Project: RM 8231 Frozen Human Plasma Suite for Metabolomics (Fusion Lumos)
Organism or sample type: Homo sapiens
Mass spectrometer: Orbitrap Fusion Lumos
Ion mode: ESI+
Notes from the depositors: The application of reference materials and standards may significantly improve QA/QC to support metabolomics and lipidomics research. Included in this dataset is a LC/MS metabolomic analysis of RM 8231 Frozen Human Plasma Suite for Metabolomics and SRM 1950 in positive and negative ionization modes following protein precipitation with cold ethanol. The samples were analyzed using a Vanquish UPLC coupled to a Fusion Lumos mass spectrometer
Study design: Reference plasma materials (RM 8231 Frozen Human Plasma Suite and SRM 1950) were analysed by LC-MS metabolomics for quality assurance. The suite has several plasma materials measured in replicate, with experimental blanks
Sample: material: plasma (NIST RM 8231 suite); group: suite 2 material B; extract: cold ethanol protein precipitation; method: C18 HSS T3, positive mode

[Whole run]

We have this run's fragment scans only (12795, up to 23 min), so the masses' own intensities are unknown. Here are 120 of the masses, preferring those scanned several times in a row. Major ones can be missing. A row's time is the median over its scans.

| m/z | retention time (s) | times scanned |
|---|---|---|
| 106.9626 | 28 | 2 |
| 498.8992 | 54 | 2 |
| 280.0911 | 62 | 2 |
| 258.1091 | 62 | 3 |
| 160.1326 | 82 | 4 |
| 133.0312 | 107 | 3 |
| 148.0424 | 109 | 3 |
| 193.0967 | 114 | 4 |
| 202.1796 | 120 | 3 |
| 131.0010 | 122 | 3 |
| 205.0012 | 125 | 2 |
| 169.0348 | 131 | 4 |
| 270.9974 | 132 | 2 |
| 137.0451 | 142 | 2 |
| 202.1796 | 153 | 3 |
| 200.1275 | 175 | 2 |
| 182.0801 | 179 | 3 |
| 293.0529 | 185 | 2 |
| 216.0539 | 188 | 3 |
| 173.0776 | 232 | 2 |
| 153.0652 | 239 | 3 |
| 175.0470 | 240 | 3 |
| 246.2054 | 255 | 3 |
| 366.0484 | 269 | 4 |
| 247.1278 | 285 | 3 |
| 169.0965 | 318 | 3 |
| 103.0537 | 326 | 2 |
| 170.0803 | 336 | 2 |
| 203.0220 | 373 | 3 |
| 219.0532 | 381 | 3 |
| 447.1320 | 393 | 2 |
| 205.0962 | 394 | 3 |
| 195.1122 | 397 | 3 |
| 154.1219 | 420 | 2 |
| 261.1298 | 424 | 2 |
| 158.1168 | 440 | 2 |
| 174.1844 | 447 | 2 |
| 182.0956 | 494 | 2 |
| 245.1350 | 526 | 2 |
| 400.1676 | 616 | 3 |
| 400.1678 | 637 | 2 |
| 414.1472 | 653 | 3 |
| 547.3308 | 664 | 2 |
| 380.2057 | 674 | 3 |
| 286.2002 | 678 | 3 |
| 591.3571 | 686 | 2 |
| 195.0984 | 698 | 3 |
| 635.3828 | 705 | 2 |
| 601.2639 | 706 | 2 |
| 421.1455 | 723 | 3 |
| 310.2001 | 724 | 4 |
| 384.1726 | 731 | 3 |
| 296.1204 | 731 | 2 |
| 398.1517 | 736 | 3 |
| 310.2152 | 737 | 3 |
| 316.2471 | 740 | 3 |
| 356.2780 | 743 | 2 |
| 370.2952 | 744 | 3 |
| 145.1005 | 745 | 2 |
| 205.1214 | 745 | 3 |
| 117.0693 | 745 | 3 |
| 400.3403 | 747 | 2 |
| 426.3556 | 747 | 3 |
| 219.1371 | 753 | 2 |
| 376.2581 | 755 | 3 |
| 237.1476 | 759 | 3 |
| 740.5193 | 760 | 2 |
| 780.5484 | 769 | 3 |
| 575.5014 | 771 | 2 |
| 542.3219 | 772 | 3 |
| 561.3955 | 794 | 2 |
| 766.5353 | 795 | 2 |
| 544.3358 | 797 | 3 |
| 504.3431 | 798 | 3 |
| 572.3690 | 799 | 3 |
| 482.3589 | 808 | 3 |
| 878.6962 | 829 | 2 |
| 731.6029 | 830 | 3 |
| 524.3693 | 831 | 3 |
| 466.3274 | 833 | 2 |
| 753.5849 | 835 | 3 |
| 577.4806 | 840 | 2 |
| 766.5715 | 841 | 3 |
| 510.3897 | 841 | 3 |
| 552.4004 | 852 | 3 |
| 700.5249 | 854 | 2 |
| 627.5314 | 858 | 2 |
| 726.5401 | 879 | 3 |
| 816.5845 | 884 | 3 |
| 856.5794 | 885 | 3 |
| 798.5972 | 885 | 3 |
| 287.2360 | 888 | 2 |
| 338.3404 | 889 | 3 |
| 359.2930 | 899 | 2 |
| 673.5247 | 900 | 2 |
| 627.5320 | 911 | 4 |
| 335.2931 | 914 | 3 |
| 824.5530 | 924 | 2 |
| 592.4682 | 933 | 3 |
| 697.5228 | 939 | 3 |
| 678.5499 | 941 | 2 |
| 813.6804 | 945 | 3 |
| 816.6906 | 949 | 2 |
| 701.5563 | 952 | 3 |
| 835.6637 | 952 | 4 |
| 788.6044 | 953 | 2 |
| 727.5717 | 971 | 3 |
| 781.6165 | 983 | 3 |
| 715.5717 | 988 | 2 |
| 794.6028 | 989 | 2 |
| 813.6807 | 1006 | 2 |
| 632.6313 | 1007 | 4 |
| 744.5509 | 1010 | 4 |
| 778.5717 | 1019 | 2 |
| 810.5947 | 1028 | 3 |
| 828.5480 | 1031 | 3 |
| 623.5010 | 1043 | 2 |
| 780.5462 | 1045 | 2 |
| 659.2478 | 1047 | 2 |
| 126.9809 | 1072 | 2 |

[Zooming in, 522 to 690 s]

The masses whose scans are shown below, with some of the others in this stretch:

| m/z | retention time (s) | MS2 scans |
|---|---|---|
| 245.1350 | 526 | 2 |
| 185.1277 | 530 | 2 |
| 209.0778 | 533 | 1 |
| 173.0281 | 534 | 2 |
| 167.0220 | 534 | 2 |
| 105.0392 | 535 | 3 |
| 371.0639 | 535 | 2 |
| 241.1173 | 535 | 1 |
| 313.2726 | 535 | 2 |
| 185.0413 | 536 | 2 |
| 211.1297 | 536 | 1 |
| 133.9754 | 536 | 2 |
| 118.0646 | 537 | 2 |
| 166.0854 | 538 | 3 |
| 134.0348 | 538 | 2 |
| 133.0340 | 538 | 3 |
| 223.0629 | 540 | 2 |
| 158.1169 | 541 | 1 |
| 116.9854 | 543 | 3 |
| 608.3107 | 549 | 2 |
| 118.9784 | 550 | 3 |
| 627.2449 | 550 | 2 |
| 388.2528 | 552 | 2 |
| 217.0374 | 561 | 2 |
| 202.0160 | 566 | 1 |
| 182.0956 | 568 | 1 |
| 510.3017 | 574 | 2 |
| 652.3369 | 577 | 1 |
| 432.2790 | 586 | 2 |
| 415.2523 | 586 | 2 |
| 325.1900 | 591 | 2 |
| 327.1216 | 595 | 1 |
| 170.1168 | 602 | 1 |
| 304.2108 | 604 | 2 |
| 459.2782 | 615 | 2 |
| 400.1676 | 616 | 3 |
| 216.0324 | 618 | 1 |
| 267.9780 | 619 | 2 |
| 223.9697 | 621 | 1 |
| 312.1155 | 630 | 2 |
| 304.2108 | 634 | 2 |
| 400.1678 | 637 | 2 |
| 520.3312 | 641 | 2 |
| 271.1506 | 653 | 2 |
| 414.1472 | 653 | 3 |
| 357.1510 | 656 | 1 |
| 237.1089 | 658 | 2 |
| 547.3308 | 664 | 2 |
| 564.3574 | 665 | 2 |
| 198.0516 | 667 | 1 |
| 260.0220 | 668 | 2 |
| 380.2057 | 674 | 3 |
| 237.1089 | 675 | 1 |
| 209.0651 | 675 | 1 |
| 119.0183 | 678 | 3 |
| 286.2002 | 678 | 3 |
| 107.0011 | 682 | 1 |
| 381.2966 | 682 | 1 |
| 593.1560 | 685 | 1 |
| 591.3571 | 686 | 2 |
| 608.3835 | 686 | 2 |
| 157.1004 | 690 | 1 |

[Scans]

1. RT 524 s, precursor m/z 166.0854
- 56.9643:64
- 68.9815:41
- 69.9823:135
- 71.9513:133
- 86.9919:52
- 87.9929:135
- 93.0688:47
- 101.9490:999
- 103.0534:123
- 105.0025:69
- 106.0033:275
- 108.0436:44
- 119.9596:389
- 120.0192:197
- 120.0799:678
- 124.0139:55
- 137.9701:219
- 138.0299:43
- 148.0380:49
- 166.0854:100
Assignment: Ion formula C9H12NO2+; adduct and structure open. Much of the strong signal is not assigned to this ion.

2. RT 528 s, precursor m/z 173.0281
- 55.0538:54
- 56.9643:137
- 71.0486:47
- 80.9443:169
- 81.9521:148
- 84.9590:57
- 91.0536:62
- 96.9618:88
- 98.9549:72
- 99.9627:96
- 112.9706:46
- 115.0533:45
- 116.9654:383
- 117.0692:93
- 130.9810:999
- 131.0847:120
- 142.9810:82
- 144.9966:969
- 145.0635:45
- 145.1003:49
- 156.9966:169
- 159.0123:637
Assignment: Likely inorganic or metal-containing ion. This scan alone may not settle the call. Estimated probability 0.78.

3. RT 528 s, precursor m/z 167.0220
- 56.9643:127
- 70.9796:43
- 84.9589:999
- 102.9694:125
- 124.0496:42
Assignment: Likely inorganic or metal-containing ion. Estimated probability 0.80.

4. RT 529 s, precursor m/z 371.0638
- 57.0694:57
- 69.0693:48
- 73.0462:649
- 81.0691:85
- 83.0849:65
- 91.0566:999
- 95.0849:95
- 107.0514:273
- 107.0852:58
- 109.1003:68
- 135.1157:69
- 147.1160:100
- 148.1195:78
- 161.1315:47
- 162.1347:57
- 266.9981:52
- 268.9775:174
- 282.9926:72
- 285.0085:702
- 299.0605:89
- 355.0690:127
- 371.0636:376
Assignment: Likely siloxane background ion. Estimated probability 0.95.

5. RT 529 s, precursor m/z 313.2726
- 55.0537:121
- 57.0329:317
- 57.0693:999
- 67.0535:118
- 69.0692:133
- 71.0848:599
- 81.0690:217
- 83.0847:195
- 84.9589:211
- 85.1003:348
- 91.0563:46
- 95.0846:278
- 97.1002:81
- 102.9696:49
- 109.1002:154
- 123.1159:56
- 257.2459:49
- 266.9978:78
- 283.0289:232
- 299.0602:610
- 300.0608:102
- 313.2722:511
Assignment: Tentatively the lipid MG 16:0 (C19H38O4, [M+H-H2O]+). Estimated probability 0.63.
Peaks:
  m/z 55.0537 C4H7+
  m/z 57.0329 C3H5O+
  m/z 57.0693 C4H9+
  m/z 67.0535 C5H7+
  m/z 69.0692 C5H9+
  m/z 71.0848 C5H11+
  m/z 81.0690 C6H9+
  m/z 83.0847 C6H11+
  m/z 85.1003 C6H13+
  m/z 95.0846 C7H11+
  m/z 97.1002 C7H13+
  m/z 109.1002 C8H13+
  m/z 123.1159 C9H15+ (C10H22O3 lost)
  m/z 257.2459 C16H33O2+ (C3H4O lost)
  m/z 313.2722 C19H37O3+ precursor

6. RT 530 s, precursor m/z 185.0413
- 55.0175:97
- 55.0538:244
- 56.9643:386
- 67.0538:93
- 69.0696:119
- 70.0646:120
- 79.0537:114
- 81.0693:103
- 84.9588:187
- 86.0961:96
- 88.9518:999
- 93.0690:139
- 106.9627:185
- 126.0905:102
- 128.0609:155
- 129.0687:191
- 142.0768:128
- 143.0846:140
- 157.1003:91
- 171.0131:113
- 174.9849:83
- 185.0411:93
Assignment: Small ions: 55.0538 C4H7+, 55.0175 C3H3O+.

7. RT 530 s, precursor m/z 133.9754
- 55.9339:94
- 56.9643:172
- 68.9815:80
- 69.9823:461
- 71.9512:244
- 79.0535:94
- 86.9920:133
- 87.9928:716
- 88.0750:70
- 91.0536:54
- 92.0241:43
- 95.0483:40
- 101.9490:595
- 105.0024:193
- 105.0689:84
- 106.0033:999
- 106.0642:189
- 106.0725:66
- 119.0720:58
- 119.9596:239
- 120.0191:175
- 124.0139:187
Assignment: Mass differences fit CH4O to 101.9490.

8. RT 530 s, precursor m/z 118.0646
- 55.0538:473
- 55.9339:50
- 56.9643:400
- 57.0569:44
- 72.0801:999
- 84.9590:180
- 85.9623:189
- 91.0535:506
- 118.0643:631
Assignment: Ion formula probably C8H8N+. Possibly formed in the source. Much of the strong signal is not assigned to this ion.

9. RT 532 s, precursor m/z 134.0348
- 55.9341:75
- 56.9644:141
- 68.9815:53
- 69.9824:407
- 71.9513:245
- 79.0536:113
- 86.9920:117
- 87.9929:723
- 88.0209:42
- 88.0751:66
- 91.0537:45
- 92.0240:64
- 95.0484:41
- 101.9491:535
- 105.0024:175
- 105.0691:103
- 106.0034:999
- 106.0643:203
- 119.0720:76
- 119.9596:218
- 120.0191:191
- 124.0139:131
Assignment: Mass differences fit C2H4 to 106.0034, C2H6O to 87.9929. Small ions: 92.0240 C4H2N3+, 79.0536 C6H7+.

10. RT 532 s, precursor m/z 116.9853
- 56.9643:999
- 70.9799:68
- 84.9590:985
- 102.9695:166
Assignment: Likely inorganic or metal-containing ion. Estimated probability 0.80.

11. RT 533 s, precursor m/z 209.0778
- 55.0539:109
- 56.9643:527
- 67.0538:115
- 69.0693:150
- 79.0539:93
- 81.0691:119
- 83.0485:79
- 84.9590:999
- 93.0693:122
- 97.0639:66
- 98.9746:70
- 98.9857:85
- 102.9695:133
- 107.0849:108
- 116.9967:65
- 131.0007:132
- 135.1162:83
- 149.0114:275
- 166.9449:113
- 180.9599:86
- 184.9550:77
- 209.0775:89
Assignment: Ion formula probably C9H14NaO4+. Possibly formed in the source. Much of the strong signal is not assigned to this ion.

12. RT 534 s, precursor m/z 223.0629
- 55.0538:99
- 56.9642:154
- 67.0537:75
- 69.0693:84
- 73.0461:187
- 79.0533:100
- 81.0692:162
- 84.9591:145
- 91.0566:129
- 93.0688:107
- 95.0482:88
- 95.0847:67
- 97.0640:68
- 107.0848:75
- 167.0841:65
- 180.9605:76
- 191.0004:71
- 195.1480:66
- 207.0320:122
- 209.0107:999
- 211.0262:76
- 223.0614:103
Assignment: Small ions: 107.0848 C8H11+, 97.0640 C6H9O+, 95.0847 C7H11+, 95.0482 C6H7O+, 93.0688 C7H9+, 81.0692 C6H9+, 79.0533 C6H7+, 69.0693 C5H9+, 67.0537 C5H7+, 55.0538 C4H7+.

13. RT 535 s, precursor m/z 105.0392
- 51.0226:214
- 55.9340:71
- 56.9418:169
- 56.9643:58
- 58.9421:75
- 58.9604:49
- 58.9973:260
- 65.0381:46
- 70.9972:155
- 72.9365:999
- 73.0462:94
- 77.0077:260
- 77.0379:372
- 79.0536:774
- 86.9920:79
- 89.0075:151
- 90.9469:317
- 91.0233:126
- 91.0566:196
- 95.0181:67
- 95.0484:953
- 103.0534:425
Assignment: Mass differences fit C2H4 to 77.0077, C2H6O to 58.9973.

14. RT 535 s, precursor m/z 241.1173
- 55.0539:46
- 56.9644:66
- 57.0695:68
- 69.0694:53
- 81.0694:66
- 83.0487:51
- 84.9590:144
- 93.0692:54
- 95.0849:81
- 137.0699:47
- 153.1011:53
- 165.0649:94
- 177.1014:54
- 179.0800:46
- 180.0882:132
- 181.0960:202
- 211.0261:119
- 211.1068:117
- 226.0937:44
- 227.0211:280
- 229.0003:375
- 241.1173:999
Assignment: Ion formula probably C11H17N2O4+. The call may need more than this one scan. Estimated probability 0.62.
Peaks:
  m/z 55.0539 C4H7+ (C7H10N2O4 lost)
  m/z 57.0695 C4H9+ (C7H8N2O4 lost)
  m/z 69.0694 C5H9+ (C6H8N2O4 lost)
  m/z 81.0694 C6H9+ (C5H8N2O4 lost)
  m/z 83.0487 C5H7O+ (C6H10N2O3 lost)
  m/z 93.0692 C7H9+ (C4H8N2O4 lost)
  m/z 95.0849 C7H11+ (C4H6N2O4 lost)
  m/z 137.0699 C7H9N2O+ (C4H8O3 lost)
  m/z 153.1011 C8H13N2O+ (C3H4O3 lost)
  m/z 165.0649 C8H9N2O2+ (C3H8O2 lost)
  m/z 177.1014 C10H13N2O+ (CH2O2 + H2O lost)
  m/z 179.0800 C9H11N2O2+ (C2H6O2 lost)
  m/z 180.0882 C9H12N2O2+•
  m/z 181.0960 C9H13N2O2+ (C2H4O2 lost)
  m/z 211.1068 C10H15N2O3+ (CH2O lost)
  m/z 226.0937 C10H14N2O4+•
  m/z 241.1173 C11H17N2O4+ precursor

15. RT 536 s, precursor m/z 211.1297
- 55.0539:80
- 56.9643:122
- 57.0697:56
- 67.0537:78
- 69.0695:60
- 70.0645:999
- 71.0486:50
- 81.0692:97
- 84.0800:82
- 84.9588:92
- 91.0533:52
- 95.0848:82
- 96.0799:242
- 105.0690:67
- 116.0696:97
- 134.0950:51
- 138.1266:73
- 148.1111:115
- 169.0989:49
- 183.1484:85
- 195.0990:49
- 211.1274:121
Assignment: Small ions: 138.1266 C9H16N+, 134.0950 C9H12N+, 69.0695 C5H9+, 57.0697 C4H9+, 55.0539 C4H7+.

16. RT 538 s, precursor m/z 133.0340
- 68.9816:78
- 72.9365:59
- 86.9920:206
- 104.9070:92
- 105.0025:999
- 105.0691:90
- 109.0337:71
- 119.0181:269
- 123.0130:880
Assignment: Probably not a sample metabolite as such: magnesium adduct ion, MgC3H9O4+. Estimated probability 0.97.

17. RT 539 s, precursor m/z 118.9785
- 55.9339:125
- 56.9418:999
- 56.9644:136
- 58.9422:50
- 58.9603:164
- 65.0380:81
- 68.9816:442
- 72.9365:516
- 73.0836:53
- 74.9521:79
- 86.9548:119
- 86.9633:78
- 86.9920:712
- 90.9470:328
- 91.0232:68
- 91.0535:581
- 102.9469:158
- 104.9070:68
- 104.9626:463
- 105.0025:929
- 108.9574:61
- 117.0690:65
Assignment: Probably not a sample metabolite as such: iron adduct ion, FeC2H7O2+. Estimated probability 0.97.

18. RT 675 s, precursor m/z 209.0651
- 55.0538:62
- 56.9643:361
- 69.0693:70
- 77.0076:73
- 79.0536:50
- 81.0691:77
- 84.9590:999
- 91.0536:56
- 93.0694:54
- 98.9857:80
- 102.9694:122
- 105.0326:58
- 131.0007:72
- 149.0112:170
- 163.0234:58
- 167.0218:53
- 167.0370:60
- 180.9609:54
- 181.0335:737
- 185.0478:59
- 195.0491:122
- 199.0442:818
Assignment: Mass differences fit C2H4 to 181.0335.

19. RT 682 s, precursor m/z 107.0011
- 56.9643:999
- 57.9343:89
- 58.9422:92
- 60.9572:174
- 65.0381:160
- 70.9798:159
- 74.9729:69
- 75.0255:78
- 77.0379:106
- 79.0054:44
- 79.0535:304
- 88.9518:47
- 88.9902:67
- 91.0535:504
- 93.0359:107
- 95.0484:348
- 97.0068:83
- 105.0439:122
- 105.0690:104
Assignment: Mass differences fit 2 H2O to 70.9798.

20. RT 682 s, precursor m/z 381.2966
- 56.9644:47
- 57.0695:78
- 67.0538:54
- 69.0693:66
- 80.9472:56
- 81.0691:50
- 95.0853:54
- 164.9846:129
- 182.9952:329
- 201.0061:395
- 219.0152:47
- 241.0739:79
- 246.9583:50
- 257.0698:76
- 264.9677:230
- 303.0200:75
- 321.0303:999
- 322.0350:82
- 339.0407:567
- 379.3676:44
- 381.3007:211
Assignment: Ion formula C21H42NaO4+; adduct and structure open. Another ion of the same compound would help confirm this. Much of the strong signal is not assigned to this ion.

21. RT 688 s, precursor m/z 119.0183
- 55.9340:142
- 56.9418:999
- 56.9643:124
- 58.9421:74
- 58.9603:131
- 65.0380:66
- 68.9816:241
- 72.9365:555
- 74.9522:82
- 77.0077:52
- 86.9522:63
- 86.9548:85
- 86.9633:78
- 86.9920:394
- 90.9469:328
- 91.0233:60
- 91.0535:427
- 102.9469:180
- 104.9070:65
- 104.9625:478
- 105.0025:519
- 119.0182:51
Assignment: Likely inorganic or metal-containing ion. Estimated probability 0.80.

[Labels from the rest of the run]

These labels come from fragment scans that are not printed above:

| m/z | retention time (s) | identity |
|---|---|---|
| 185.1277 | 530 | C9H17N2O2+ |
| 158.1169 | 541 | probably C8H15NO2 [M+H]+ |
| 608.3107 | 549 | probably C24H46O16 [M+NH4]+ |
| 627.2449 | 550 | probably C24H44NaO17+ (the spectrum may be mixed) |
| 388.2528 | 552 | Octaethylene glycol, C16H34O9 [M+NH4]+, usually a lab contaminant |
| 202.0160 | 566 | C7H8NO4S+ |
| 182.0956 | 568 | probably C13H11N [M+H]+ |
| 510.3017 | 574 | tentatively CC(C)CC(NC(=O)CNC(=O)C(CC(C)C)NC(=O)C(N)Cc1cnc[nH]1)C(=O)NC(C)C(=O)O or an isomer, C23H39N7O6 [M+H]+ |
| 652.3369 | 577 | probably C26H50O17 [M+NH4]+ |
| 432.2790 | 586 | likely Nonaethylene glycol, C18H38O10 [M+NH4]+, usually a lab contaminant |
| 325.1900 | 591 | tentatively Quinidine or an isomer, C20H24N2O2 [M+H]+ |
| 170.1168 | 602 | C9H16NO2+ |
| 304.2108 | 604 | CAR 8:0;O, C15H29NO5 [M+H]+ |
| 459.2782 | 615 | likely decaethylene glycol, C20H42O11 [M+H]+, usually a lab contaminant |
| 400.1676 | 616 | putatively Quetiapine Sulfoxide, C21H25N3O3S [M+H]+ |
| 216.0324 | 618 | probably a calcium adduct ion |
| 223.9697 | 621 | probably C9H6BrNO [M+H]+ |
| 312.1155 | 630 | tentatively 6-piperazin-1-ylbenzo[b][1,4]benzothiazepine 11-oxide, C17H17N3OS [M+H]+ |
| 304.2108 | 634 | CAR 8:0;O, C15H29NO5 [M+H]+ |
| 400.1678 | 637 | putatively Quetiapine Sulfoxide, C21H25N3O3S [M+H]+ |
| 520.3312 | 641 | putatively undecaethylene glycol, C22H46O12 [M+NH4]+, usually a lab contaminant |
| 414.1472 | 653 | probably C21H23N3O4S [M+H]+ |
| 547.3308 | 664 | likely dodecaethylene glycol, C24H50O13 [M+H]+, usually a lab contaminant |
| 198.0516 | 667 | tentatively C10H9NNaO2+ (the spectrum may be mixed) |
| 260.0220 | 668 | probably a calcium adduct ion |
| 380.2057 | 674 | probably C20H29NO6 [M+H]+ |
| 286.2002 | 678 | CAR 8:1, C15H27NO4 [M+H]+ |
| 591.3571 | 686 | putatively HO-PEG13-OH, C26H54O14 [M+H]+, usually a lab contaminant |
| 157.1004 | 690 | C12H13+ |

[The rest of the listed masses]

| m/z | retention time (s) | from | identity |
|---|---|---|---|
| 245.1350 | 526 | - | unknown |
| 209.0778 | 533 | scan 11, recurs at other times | tentatively C9H14NaO4+ (the spectrum may be mixed) (perhaps background, or a peak's tail) |
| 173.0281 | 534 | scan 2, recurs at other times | probably an inorganic or metal-containing ion (perhaps background, or a peak's tail) |
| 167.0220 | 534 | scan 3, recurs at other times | probably an inorganic or metal-containing ion (perhaps background, or a peak's tail) |
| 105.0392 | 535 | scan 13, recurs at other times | unknown (perhaps background, or a peak's tail) |
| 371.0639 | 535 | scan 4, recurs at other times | probably a siloxane background ion (perhaps background, or a peak's tail) |
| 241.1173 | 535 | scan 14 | tentatively C11H17N2O4+ |
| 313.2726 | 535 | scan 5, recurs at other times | tentatively MG 16:0, C19H38O4 [M+H-H2O]+ (perhaps background, or a peak's tail) |
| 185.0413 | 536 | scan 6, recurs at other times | unknown (perhaps background, or a peak's tail) |
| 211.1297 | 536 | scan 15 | unknown |
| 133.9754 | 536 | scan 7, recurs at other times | unknown (perhaps background, or a peak's tail) |
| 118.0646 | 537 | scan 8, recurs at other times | tentatively C8H8N+ (the spectrum may be mixed) (perhaps background, or a peak's tail) |
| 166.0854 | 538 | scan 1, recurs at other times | probably C9H12NO2+ (the spectrum may be mixed) (perhaps background, or a peak's tail) |
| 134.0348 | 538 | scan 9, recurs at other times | unknown (perhaps background, or a peak's tail) |
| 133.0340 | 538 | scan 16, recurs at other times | probably a magnesium adduct ion (perhaps background, or a peak's tail) |
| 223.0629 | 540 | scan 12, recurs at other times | unknown (perhaps background, or a peak's tail) |
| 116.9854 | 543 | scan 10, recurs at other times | probably an inorganic or metal-containing ion (perhaps background, or a peak's tail) |
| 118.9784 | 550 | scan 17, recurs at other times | probably an iron adduct ion (perhaps background, or a peak's tail) |
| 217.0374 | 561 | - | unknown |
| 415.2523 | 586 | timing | probably [M+H]+ of the molecule that gives 432.2790 (likely Nonaethylene glycol), usually a lab contaminant |
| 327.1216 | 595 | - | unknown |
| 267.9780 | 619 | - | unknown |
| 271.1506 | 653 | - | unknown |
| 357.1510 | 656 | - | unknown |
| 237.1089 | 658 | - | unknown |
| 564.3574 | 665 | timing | probably [M+NH4]+ of the molecule that gives 547.3308 (likely dodecaethylene glycol), usually a lab contaminant |
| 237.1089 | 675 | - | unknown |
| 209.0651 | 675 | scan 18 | unknown |
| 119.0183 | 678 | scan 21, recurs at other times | probably an inorganic or metal-containing ion (perhaps background, or a peak's tail) |
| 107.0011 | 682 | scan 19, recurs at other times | unknown (perhaps background, or a peak's tail) |
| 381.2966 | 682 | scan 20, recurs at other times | probably C21H42NaO4+ (the spectrum may be mixed) (perhaps background, or a peak's tail) |
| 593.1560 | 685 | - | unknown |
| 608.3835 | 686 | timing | probably [M+NH4]+ of the molecule that gives 591.3571 (putatively HO-PEG13-OH), usually a lab contaminant |

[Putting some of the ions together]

- At 586 s, 2 masses probably come from one molecule, likely Nonaethylene glycol (C18H38O10), usually a lab contaminant: 432.2790 [M+NH4]+ and 415.2523 [M+H]+.
- At 664 s, 2 masses probably come from one molecule, likely dodecaethylene glycol (C24H50O13), usually a lab contaminant: 547.3308 [M+H]+ and 564.3574 [M+NH4]+.
- At 686 s, 2 masses probably come from one molecule, putatively HO-PEG13-OH (C26H54O14), usually a lab contaminant: 591.3571 [M+H]+ and 608.3835 [M+NH4]+.